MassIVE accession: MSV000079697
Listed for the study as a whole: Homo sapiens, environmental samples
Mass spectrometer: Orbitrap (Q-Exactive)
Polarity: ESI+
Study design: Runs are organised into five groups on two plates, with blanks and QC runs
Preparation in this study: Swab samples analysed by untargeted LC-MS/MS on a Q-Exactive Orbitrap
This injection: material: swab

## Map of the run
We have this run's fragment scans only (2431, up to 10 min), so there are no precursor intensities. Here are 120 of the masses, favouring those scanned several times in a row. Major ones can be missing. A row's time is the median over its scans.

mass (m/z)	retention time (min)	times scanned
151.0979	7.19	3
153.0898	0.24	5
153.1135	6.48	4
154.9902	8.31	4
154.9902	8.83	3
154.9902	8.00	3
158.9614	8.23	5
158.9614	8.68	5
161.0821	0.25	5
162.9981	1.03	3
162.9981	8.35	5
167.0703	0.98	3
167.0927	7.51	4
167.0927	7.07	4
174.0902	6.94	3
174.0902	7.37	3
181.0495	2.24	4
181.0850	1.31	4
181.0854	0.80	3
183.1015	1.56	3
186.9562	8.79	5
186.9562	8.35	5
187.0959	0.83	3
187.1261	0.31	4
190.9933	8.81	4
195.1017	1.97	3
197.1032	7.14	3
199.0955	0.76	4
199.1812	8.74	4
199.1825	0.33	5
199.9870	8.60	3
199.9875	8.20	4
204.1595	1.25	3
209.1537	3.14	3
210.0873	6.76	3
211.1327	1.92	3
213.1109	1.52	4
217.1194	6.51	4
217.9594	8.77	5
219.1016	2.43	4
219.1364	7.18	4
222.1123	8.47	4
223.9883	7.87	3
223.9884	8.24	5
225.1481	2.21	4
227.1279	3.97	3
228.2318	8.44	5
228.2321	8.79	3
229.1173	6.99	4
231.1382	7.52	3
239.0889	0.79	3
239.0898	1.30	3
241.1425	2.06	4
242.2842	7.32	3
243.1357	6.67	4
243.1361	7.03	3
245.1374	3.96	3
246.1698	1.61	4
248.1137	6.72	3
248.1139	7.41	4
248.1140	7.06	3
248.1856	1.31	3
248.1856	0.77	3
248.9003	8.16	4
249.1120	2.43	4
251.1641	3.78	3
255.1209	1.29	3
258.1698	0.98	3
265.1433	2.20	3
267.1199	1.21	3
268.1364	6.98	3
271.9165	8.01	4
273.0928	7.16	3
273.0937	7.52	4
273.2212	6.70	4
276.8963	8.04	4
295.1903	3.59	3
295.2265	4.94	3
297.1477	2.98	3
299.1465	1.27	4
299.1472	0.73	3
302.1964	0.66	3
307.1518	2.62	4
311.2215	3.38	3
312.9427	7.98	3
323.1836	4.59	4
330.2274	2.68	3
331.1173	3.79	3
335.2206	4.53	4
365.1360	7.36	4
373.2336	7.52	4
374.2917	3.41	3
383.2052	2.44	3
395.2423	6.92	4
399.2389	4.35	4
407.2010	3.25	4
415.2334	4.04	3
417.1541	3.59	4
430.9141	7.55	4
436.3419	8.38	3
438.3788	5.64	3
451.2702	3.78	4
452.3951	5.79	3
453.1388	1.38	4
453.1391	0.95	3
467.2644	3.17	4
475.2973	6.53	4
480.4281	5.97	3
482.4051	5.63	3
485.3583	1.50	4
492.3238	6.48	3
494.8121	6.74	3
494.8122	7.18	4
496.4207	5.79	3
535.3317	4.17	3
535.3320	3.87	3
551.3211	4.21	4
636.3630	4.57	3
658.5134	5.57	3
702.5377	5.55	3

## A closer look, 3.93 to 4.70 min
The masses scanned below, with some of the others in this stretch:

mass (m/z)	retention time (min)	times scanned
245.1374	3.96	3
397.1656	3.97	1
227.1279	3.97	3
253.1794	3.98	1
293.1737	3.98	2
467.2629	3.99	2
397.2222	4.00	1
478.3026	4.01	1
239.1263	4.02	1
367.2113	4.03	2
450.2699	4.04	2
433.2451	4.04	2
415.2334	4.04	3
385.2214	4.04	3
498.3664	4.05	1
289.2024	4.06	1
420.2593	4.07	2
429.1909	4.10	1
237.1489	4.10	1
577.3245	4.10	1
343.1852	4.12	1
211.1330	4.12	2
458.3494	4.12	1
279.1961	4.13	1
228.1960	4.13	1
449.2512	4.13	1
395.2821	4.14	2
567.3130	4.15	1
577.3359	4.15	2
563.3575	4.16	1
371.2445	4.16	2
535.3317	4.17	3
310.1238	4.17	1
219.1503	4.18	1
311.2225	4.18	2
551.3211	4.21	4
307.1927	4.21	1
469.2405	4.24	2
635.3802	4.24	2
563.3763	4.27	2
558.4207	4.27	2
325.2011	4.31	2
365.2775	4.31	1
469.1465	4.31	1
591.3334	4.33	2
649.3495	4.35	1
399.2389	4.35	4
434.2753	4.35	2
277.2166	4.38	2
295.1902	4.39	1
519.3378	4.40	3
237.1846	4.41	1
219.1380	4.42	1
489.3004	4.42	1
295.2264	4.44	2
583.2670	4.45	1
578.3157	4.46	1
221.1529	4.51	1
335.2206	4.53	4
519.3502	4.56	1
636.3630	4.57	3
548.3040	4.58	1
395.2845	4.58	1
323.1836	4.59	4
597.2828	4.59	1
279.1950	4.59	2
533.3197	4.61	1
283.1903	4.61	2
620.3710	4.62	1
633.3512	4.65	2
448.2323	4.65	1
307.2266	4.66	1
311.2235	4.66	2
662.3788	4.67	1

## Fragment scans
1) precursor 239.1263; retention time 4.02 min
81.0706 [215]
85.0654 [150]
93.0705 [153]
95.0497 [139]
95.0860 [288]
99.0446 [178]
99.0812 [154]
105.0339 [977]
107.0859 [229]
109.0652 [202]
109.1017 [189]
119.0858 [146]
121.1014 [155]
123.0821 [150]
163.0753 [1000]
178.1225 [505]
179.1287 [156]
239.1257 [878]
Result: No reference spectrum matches. Formula: undetermined. Low-mass fragments fit 119.0858 C9H11+, 109.1017 C8H13+, 109.0652 C7H9O+, 107.0859 C8H11+, 99.0812 C6H11O+, 99.0446 C5H7O2+, 95.0860 C7H11+, 85.0654 C5H9O+, 81.0706 C6H9+.

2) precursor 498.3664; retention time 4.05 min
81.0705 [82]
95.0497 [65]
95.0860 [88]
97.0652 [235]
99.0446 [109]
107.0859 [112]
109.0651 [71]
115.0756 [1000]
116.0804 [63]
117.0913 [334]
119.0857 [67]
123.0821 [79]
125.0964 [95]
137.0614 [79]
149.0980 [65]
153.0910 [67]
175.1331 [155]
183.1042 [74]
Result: C24H52NO9+; most likely C24H48O9 as [M+NH4]+. No structure assigned. Confidence 0.90.
Annotated peaks: m/z 81.0705 C6H9+ | m/z 95.0497 C6H7O+ | m/z 95.0860 C7H11+ | m/z 97.0652 C6H9O+ | m/z 99.0446 C5H7O2+ | m/z 107.0859 C8H11+ | m/z 109.0651 C7H9O+ | m/z 115.0756 C6H11O2+ | m/z 117.0913 C6H13O2+ | m/z 119.0857 C9H11+ | m/z 153.0910 C9H13O2+ | m/z 175.1331 C9H19O3+

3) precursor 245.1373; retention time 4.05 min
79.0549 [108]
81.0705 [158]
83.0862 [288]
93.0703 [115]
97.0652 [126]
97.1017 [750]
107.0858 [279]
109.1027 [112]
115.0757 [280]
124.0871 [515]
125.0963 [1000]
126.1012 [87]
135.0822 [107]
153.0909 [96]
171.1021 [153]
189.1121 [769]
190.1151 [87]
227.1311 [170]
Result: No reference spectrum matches. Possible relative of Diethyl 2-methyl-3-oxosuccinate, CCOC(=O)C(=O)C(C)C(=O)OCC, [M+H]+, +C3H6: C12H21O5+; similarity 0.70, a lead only. Formula candidates: C12H21O5+, score 0.33. Low-mass fragments fit 171.1021 C9H15O3+, 124.0871 C6H10N3+, 115.0757 C6H11O2+, 107.0858 C8H11+, 97.1017 C7H13+, 97.0652 C6H9O+, 93.0703 C7H9+, 83.0862 C6H11+, 81.0705 C6H9+, 79.0549 C6H7+.

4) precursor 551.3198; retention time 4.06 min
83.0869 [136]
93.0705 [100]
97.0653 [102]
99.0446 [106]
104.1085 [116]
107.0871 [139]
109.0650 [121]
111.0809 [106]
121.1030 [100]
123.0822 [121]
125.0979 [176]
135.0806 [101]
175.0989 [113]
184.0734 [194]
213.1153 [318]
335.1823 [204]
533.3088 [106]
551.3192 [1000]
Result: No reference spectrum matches. Formula: undetermined. Precursor loses H2O to 533.3088. Low-mass fragments fit 111.0809 C7H11O+, 109.0650 C7H9O+, 99.0446 C5H7O2+, 97.0653 C6H9O+, 93.0705 C7H9+.

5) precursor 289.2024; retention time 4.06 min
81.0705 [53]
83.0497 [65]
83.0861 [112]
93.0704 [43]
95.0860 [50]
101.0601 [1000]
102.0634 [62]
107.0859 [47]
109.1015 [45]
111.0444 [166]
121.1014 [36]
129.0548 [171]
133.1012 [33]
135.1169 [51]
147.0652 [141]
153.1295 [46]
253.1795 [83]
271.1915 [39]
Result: [M+H]+ of C15H28O5; a weak lead is 6-(9-hydroxynonoxy)-6-oxohexanoic acid, O=C(O)CCCCC(=O)OCCCCCCCCCO or something close to it. Confidence 0.50.
Possible structures for C15H28O5 [M+H]+ (probability): 6-(9-hydroxynonoxy)-6-oxohexanoic acid, O=C(O)CCCCC(=O)OCCCCCCCCCO: 0.37 | something else: 0.63
Annotated peaks: m/z 81.0705 C6H9+ | m/z 83.0497 C5H7O+ | m/z 83.0861 C6H11+ | m/z 93.0704 C7H9+ | m/z 95.0860 C7H11+ | m/z 101.0601 C5H9O2+ | m/z 107.0859 C8H11+ | m/z 109.1015 C8H13+ | m/z 111.0444 C6H7O2+ | m/z 129.0548 C6H9O3+ | m/z 135.1169 C10H15+ | m/z 147.0652 C6H11O4+ | m/z 253.1795 C15H25O3+ (2 H2O lost)

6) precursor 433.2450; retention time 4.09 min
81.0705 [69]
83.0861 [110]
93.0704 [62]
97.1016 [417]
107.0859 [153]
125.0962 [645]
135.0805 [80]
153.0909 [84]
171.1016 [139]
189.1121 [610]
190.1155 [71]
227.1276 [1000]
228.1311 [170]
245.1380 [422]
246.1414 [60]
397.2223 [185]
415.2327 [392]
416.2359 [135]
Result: Reads as magnesium adduct ion (MgC18H39N3O5S+). Confidence 0.54.

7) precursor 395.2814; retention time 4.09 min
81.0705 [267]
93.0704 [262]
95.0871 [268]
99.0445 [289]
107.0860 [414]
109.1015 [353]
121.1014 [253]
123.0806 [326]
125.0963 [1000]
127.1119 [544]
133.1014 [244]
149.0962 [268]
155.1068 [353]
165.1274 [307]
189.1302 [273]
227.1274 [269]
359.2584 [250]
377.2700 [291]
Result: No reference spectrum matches. Formula: undetermined. Low-mass fragments fit 165.1274 C11H17O+, 155.1068 C9H15O2+, 149.0962 C10H13O+, 133.1014 C10H13+, 127.1119 C8H15O+, 109.1015 C8H13+, 107.0860 C8H11+, 99.0445 C5H7O2+, 93.0704 C7H9+, 81.0705 C6H9+.

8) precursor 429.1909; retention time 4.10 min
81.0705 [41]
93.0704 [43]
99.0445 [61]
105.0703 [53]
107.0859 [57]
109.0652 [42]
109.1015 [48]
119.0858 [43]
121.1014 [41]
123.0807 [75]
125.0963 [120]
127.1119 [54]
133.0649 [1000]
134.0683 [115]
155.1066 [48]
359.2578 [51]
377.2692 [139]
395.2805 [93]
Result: Best ion formula, uncertain: C24H29O7+. This scan alone may not settle the call. Confidence 0.85.
Annotated peaks: m/z 81.0705 C6H9+ | m/z 93.0704 C7H9+ | m/z 99.0445 C5H7O2+ | m/z 105.0703 C8H9+ | m/z 107.0859 C8H11+ | m/z 109.0652 C7H9O+ | m/z 109.1015 C8H13+ | m/z 119.0858 C9H11+ | m/z 127.1119 C8H15O+ | m/z 133.0649 C9H9O+ | m/z 155.1066 C9H15O2+

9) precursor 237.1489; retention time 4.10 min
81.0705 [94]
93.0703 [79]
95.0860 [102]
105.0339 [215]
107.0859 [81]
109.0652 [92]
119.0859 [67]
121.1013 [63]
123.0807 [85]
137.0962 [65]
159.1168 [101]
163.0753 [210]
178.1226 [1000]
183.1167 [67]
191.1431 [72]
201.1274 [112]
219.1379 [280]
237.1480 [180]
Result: C14H21O3+; most likely C14H20O3 as [M+H]+. No structure assigned. Confidence 0.92.
Annotated peaks: m/z 81.0705 C6H9+ | m/z 93.0703 C7H9+ | m/z 95.0860 C7H11+ | m/z 105.0339 C7H5O+ | m/z 107.0859 C8H11+ | m/z 109.0652 C7H9O+ | m/z 119.0859 C9H11+ | m/z 137.0962 C9H13O+ | m/z 159.1168 C12H15+ (C2H6O3 lost) | m/z 163.0753 C10H11O2+ (C4H10O lost) | m/z 183.1167 C14H15+ (3 H2O lost) | m/z 191.1431 C13H19O+ (CH2O2 lost) | m/z 201.1274 C14H17O+ (2 H2O lost) | m/z 219.1379 C14H19O2+ (H2O lost) | m/z 237.1480 C14H21O3+ (precursor)

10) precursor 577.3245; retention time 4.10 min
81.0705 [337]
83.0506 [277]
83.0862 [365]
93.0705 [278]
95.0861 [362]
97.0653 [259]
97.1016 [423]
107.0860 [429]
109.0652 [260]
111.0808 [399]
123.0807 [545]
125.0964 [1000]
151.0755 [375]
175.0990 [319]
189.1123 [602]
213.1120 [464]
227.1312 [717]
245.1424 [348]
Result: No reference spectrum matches. Formula: undetermined. Low-mass fragments fit 111.0808 C7H11O+, 109.0652 C7H9O+, 107.0860 C8H11+, 97.1016 C7H13+, 97.0653 C6H9O+, 95.0861 C7H11+, 93.0705 C7H9+, 83.0862 C6H11+, 81.0705 C6H9+.

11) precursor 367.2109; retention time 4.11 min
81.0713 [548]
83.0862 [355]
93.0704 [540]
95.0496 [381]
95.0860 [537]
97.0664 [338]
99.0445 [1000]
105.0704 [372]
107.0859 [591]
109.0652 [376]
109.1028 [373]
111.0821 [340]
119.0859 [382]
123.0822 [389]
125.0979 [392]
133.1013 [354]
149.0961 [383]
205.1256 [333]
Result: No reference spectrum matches. Formula: undetermined. Low-mass fragments fit 149.0961 C10H13O+, 133.1013 C10H13+, 119.0859 C9H11+, 109.0652 C7H9O+, 107.0859 C8H11+, 105.0704 C8H9+, 99.0445 C5H7O2+, 95.0860 C7H11+, 95.0496 C6H7O+, 93.0704 C7H9+, 83.0862 C6H11+.

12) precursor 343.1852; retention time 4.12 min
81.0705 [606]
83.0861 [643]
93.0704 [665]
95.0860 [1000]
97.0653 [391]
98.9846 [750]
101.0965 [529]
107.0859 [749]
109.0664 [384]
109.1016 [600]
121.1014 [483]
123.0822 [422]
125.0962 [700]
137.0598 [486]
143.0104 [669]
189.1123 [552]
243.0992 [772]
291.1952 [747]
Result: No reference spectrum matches. Formula: undetermined. Low-mass fragments fit 109.1016 C8H13+, 107.0859 C8H11+, 101.0965 C6H13O+, 97.0653 C6H9O+, 95.0860 C7H11+, 93.0704 C7H9+, 83.0861 C6H11+, 81.0705 C6H9+.

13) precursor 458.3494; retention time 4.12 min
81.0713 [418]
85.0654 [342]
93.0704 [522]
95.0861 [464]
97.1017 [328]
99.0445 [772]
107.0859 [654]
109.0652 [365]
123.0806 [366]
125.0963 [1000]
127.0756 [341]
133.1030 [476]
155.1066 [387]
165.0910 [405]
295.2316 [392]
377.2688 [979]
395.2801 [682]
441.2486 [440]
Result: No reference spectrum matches. Formula candidates: C25H48NO6+, score 0.09. Low-mass fragments fit 155.1066 C9H15O2+, 127.0756 C7H11O2+, 109.0652 C7H9O+, 107.0859 C8H11+, 99.0445 C5H7O2+, 97.1017 C7H13+, 95.0861 C7H11+, 93.0704 C7H9+, 85.0654 C5H9O+.

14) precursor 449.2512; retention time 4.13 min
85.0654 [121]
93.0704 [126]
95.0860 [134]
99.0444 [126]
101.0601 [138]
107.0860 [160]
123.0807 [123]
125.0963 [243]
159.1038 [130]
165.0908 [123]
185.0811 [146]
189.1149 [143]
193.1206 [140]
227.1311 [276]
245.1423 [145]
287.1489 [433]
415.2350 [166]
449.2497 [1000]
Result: C23H38NaO7+; most likely C23H38O7 as [M+Na]+. No structure assigned. This scan alone may not settle the call. Confidence 0.72.
Annotated peaks: m/z 85.0654 C5H9O+ | m/z 93.0704 C7H9+ | m/z 95.0860 C7H11+ | m/z 99.0444 C5H7O2+ | m/z 101.0601 C5H9O2+ | m/z 107.0860 C8H11+ | m/z 165.0908 C10H13O2+ | m/z 185.0811 C9H13O4+ | m/z 193.1206 C10H18NaO2+ | m/z 287.1489 C14H23O6+ | m/z 449.2497 C23H38NaO7+ (precursor)

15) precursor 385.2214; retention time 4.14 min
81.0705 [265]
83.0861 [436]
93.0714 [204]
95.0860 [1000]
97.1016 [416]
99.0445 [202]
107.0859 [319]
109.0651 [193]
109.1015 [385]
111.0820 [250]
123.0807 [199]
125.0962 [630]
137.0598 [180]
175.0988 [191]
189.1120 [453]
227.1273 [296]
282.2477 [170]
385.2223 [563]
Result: Best ion formula, uncertain: C20H33O7+. Another ion of the same compound would help confirm this. Confidence 0.85.
Annotated peaks: m/z 81.0705 C6H9+ | m/z 83.0861 C6H11+ | m/z 95.0860 C7H11+ | m/z 97.1016 C7H13+ | m/z 99.0445 C5H7O2+ | m/z 107.0859 C8H11+ | m/z 109.0651 C7H9O+ | m/z 109.1015 C8H13+ | m/z 137.0598 C8H9O2+ | m/z 189.1120 C9H17O4+ | m/z 227.1273 C12H19O4+ | m/z 385.2223 C20H33O7+ (precursor)

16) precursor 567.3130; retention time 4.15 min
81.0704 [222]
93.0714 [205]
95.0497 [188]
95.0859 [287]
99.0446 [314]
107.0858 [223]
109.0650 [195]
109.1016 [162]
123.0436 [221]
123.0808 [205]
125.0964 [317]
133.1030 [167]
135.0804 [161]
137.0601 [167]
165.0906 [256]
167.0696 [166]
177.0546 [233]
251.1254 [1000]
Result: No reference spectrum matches. Formula: undetermined. Low-mass fragments fit 137.0601 C8H9O2+, 109.1016 C8H13+, 109.0650 C7H9O+, 107.0858 C8H11+, 99.0446 C5H7O2+, 95.0859 C7H11+, 95.0497 C6H7O+, 81.0704 C6H9+.

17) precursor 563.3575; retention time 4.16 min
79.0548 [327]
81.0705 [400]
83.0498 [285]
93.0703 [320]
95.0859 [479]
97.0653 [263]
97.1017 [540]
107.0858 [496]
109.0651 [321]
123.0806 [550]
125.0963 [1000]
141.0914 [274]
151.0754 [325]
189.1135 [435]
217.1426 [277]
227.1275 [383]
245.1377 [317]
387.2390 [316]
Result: Best ion formula, uncertain: C30H52NaO8+. Another ion of the same compound would help confirm this. Confidence 0.56.
Annotated peaks: m/z 79.0548 C6H7+ | m/z 81.0705 C6H9+ | m/z 83.0498 C5H7O+ | m/z 93.0703 C7H9+ | m/z 95.0859 C7H11+ | m/z 97.0653 C6H9O+ | m/z 97.1017 C7H13+ | m/z 107.0858 C8H11+ | m/z 109.0651 C7H9O+ | m/z 141.0914 C8H13O2+ | m/z 151.0754 C9H11O2+ | m/z 227.1275 C12H19O4+ | m/z 245.1377 C12H21O5+ | m/z 387.2390 C20H35O7+

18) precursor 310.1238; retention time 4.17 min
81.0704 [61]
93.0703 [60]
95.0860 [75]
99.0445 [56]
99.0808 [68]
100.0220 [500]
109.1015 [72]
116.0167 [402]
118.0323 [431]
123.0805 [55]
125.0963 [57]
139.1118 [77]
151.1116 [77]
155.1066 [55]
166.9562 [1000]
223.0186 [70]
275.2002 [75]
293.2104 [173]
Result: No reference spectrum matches. Formula: undetermined. Low-mass fragments fit 155.1066 C9H15O2+, 151.1116 C10H15O+, 139.1118 C9H15O+, 109.1015 C8H13+, 99.0808 C6H11O+, 99.0445 C5H7O2+, 95.0860 C7H11+, 93.0703 C7H9+, 81.0704 C6H9+.

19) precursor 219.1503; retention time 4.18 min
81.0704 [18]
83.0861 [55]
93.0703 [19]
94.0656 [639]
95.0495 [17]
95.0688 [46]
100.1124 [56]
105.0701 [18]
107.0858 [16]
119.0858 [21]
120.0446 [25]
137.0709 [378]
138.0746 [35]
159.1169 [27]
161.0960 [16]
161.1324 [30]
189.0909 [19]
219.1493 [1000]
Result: [M+H]+ of C13H18N2O, probably 1-cyclohexyl-3-phenylurea, O=C(Nc1ccccc1)NC1CCCCC1. Confidence 0.76.
Possible structures for C13H18N2O [M+H]+ (probability): 1-cyclohexyl-3-phenylurea, O=C(Nc1ccccc1)NC1CCCCC1: 0.76 | something else: 0.24
Annotated peaks: m/z 83.0861 C6H11+ | m/z 94.0656 C6H8N+ | m/z 100.1124 C6H14N+ | m/z 137.0709 C7H9N2O+ (C6H10 lost) | m/z 159.1169 C12H15+ (CH4N2O lost) | m/z 161.1324 C12H17+ (CH2N2O lost) | m/z 219.1493 C13H19N2O+ (precursor)

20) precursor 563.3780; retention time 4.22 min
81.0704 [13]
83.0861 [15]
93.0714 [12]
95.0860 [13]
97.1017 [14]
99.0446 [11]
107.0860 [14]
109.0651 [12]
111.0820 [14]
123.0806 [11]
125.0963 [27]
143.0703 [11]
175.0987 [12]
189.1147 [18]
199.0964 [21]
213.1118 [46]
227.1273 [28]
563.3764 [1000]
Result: Tentatively PPG (9), CC(O)COC(C)COC(C)COC(C)COC(C)COC(C)COC(C)COC(C)COC(C)CO (C27H56O10, [M+Na]+). Another ion of the same compound would help confirm this. Confidence 0.58.
Annotated peaks: m/z 81.0704 C6H9+ | m/z 83.0861 C6H11+ | m/z 95.0860 C7H11+ | m/z 97.1017 C7H13+ | m/z 99.0446 C5H7O2+ | m/z 107.0860 C8H11+ | m/z 109.0651 C7H9O+ | m/z 143.0703 C7H11O3+ | m/z 199.0964 C10H15O4+ | m/z 213.1118 C11H17O4+ | m/z 227.1273 C12H19O4+ | m/z 563.3764 C27H56NaO10+ (precursor)

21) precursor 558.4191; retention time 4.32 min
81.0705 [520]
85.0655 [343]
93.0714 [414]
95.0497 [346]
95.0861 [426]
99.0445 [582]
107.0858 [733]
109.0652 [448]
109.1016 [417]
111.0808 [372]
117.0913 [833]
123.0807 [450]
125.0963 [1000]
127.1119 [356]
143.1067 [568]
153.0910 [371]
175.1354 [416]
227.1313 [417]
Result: Appears at about the same time as scan 20, and together they fit one molecule, C27H56O10, as [M+Na]+ there and [M+NH4]+ here. So this ion is probably C27H60NO10+.
Annotated peaks: m/z 81.0705 C6H9+ | m/z 85.0655 C5H9O+ | m/z 95.0497 C6H7O+ | m/z 95.0861 C7H11+ | m/z 99.0445 C5H7O2+ | m/z 107.0858 C8H11+ | m/z 109.0652 C7H9O+ | m/z 109.1016 C8H13+ | m/z 111.0808 C7H11O+ | m/z 117.0913 C6H13O2+ | m/z 127.1119 C8H15O+ | m/z 143.1067 C8H15O2+ | m/z 153.0910 C9H13O2+ | m/z 175.1354 C12H17N+• | m/z 227.1313 C15H17NO+•

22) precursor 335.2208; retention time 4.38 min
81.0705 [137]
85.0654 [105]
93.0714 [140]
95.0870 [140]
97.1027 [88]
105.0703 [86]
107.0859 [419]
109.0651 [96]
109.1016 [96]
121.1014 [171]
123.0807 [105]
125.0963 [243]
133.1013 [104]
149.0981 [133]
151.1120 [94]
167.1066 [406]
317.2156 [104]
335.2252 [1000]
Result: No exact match. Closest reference: FA 18:3;O2 ([M+H-H2O]+ 293.2111), shifted by +42.0106 (+C2H2O). That gives C20H31O4+. The scaffold is a hypothesis.
Annotated peaks: m/z 81.0705 C6H9+ | m/z 85.0654 C5H9O+ | m/z 105.0703 C8H9+ | m/z 107.0859 C8H11+ | m/z 109.0651 C7H9O+ | m/z 109.1016 C8H13+ | m/z 133.1013 C10H13+ | m/z 151.1120 C10H15O+ | m/z 167.1066 C10H15O2+ | m/z 335.2252 C20H31O4+ (precursor)

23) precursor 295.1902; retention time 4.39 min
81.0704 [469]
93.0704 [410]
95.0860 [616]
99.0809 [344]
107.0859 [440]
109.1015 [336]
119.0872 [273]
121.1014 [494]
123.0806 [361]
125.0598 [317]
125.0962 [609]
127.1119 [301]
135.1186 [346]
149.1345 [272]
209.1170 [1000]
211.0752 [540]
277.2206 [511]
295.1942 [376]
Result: C17H27O4+; most likely C17H26O4 as [M+H]+. No structure assigned. Confidence 0.80.
Annotated peaks: m/z 81.0704 C6H9+ | m/z 93.0704 C7H9+ | m/z 95.0860 C7H11+ | m/z 99.0809 C6H11O+ | m/z 107.0859 C8H11+ | m/z 109.1015 C8H13+ | m/z 125.0598 C7H9O2+ | m/z 127.1119 C8H15O+ | m/z 209.1170 C12H17O3+ (C5H10O lost) | m/z 295.1942 C17H27O4+ (precursor)

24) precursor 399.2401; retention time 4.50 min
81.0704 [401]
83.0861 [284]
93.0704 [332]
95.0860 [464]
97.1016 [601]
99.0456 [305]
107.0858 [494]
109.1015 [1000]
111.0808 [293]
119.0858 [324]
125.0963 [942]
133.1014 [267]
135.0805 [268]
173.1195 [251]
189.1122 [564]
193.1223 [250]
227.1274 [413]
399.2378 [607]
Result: The ion is C21H35O7+. Confidence 0.94.
Annotated peaks: m/z 81.0704 C6H9+ | m/z 83.0861 C6H11+ | m/z 93.0704 C7H9+ | m/z 95.0860 C7H11+ | m/z 97.1016 C7H13+ | m/z 107.0858 C8H11+ | m/z 109.1015 C8H13+ | m/z 111.0808 C7H11O+ | m/z 119.0858 C9H11+ | m/z 133.1014 C10H13+ | m/z 189.1122 C9H17O4+ | m/z 193.1223 C12H17O2+ | m/z 227.1274 C12H19O4+ | m/z 399.2378 C21H35O7+ (precursor)

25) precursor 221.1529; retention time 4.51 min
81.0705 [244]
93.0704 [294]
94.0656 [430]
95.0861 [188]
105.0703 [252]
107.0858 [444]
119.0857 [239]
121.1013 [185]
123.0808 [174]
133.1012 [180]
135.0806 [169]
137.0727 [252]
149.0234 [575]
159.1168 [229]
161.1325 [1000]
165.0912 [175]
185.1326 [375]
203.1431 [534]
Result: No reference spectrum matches. Formula: undetermined. Precursor loses H2O to 203.1431, 2 H2O to 185.1326, C4H8 to 165.0912, C2H4O2 to 161.1325. Low-mass fragments fit 161.1325 C12H17+, 159.1168 C12H15+, 133.1012 C10H13+, 119.0857 C9H11+, 107.0858 C8H11+, 105.0703 C8H9+, 95.0861 C7H11+, 93.0704 C7H9+, 81.0705 C6H9+.

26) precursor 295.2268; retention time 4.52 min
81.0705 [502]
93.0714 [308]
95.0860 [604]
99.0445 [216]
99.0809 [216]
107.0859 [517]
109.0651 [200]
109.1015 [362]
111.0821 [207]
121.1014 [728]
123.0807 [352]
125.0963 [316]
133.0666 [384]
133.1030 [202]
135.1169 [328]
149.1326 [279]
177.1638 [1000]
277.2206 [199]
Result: C18H31O3+; most likely C18H30O3 as [M+H]+. No structure assigned. Confidence 0.94.
Annotated peaks: m/z 81.0705 C6H9+ | m/z 95.0860 C7H11+ | m/z 99.0445 C5H7O2+ | m/z 99.0809 C6H11O+ | m/z 107.0859 C8H11+ | m/z 109.0651 C7H9O+ | m/z 109.1015 C8H13+ | m/z 135.1169 C10H15+ | m/z 149.1326 C11H17+ | m/z 177.1638 C13H21+

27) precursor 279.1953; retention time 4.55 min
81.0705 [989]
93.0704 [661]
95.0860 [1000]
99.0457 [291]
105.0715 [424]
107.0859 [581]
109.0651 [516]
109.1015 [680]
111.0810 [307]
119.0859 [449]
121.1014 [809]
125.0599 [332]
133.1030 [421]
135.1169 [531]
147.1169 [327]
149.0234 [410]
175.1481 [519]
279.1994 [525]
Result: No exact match. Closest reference: 5-hydroxyculmorin, CC1(C)C(O)CCC2(C)C3C(O)CC2(C)C(O)C31 ([M+H-H2O]+ 237.1849), shifted by +42.0106 (+C2H2O). Ion formula C17H27O3+. The formula is firmer than the structure.
Annotated peaks: m/z 81.0705 C6H9+ | m/z 93.0704 C7H9+ | m/z 95.0860 C7H11+ | m/z 107.0859 C8H11+ | m/z 109.0651 C7H9O+ | m/z 109.1015 C8H13+ | m/z 111.0810 C7H11O+ | m/z 119.0859 C9H11+ | m/z 135.1169 C10H15+ | m/z 147.1169 C11H15+ | m/z 175.1481 C13H19+

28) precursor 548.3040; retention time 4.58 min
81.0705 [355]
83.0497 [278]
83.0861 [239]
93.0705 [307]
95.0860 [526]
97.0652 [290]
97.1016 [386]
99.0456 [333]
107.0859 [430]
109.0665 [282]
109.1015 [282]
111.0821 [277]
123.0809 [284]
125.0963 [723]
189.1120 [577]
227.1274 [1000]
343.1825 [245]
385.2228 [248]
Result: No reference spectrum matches. Formula: undetermined. Low-mass fragments fit 109.1015 C8H13+, 107.0859 C8H11+, 97.1016 C7H13+, 97.0652 C6H9O+, 95.0860 C7H11+, 93.0705 C7H9+, 83.0861 C6H11+, 83.0497 C5H7O+, 81.0705 C6H9+.

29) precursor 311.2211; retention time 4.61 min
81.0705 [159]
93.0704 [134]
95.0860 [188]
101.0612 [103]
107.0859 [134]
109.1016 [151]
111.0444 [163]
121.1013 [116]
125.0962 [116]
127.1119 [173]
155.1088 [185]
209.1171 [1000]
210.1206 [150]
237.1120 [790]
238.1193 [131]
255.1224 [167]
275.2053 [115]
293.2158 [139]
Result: The ion is C18H31O4+. Confidence 0.99.
Annotated peaks: m/z 81.0705 C6H9+ | m/z 93.0704 C7H9+ | m/z 95.0860 C7H11+ | m/z 107.0859 C8H11+ | m/z 109.1016 C8H13+ | m/z 111.0444 C6H7O2+ | m/z 127.1119 C8H15O+ | m/z 209.1171 C12H17O3+

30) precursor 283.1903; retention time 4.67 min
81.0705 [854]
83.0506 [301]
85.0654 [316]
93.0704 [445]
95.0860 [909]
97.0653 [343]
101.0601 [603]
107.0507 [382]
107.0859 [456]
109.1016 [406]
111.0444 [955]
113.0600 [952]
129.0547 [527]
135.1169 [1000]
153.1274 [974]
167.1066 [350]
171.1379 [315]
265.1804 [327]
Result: The ion is C16H27O4+. Confidence 0.98.
Annotated peaks: m/z 81.0705 C6H9+ | m/z 85.0654 C5H9O+ | m/z 93.0704 C7H9+ | m/z 95.0860 C7H11+ | m/z 97.0653 C6H9O+ | m/z 101.0601 C5H9O2+ | m/z 107.0859 C8H11+ | m/z 109.1016 C8H13+ | m/z 111.0444 C6H7O2+ | m/z 113.0600 C6H9O2+ | m/z 129.0547 C6H9O3+ | m/z 135.1169 C10H15+ | m/z 153.1274 C10H17O+ | m/z 167.1066 C10H15O2+ | m/z 171.1379 C10H19O2+ | m/z 265.1804 C16H25O3+ (H2O lost)

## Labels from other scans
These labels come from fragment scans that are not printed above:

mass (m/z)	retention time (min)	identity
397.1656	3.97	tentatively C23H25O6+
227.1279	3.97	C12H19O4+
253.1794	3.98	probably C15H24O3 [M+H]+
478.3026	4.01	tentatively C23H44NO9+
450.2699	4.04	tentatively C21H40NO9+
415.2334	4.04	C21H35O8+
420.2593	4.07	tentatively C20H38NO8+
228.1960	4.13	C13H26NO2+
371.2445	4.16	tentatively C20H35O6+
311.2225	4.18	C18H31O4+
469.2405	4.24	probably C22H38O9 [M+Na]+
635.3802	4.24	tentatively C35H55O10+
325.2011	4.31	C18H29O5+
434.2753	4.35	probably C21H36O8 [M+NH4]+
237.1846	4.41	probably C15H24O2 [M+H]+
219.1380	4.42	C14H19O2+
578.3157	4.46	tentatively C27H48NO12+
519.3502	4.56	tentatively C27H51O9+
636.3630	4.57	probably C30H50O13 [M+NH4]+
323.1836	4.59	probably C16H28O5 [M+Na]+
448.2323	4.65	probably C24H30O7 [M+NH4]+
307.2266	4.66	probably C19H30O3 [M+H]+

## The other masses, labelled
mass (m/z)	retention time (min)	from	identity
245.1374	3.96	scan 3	unknown
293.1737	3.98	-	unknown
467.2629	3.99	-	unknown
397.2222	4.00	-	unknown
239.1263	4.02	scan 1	unknown
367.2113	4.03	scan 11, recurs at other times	unknown (perhaps background, or a peak's tail)
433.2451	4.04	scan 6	probably a magnesium adduct ion
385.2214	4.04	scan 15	tentatively C20H33O7+
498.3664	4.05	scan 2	probably C24H48O9 [M+NH4]+
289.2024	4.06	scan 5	tentatively 6-(9-hydroxynonoxy)-6-oxohexanoic acid or an isomer, C15H28O5 [M+H]+, usually a lab contaminant
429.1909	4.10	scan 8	tentatively C24H29O7+
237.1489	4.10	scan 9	probably C14H20O3 [M+H]+
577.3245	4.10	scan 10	unknown
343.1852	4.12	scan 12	unknown
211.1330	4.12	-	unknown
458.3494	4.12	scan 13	unknown
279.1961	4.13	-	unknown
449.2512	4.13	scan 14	probably C23H38O7 [M+Na]+
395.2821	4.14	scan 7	unknown
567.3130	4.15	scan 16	unknown
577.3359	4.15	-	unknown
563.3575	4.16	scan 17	tentatively C30H52NaO8+
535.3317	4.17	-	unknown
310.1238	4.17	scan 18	unknown
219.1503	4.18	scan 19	likely 1-cyclohexyl-3-phenylurea, C13H18N2O [M+H]+
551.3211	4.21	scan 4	unknown
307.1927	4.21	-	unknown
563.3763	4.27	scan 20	tentatively PPG (9), C27H56O10 [M+Na]+, usually a lab contaminant
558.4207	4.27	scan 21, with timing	probably [M+NH4]+ of the molecule that gives 563.3763 (tentatively PPG (9)), usually a lab contaminant
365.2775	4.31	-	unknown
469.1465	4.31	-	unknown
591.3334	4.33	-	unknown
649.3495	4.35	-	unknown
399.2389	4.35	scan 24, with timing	probably [M+H-H2O]+ of the molecule that gives 434.2753 (C21H36O8)
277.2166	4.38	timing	probably [M+H-H2O]+ of the molecule that gives 295.2264 (C18H30O3)
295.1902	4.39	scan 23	probably C17H26O4 [M+H]+
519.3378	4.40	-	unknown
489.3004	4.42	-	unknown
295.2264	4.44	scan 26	probably C18H30O3 [M+H]+
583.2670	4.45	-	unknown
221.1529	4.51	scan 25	unknown
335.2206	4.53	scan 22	C20H31O4+
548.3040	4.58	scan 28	unknown
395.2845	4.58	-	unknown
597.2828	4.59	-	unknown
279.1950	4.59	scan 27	C17H27O3+
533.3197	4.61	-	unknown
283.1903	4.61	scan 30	C16H27O4+
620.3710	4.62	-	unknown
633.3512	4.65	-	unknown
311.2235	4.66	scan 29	C18H31O4+
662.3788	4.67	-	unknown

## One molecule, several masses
- At 4.27 min, 2 masses probably come from one molecule, tentatively PPG (9) (C27H56O10), usually a lab contaminant: 563.3763 [M+Na]+ and 558.4207 [M+NH4]+.
- At 4.35 min, 2 masses probably come from one molecule, C21H36O8: 434.2753 [M+NH4]+ and 399.2389 [M+H-H2O]+.
- At 4.44 min, 2 masses probably come from one molecule, C18H30O3: 295.2264 [M+H]+ and 277.2166 [M+H-H2O]+.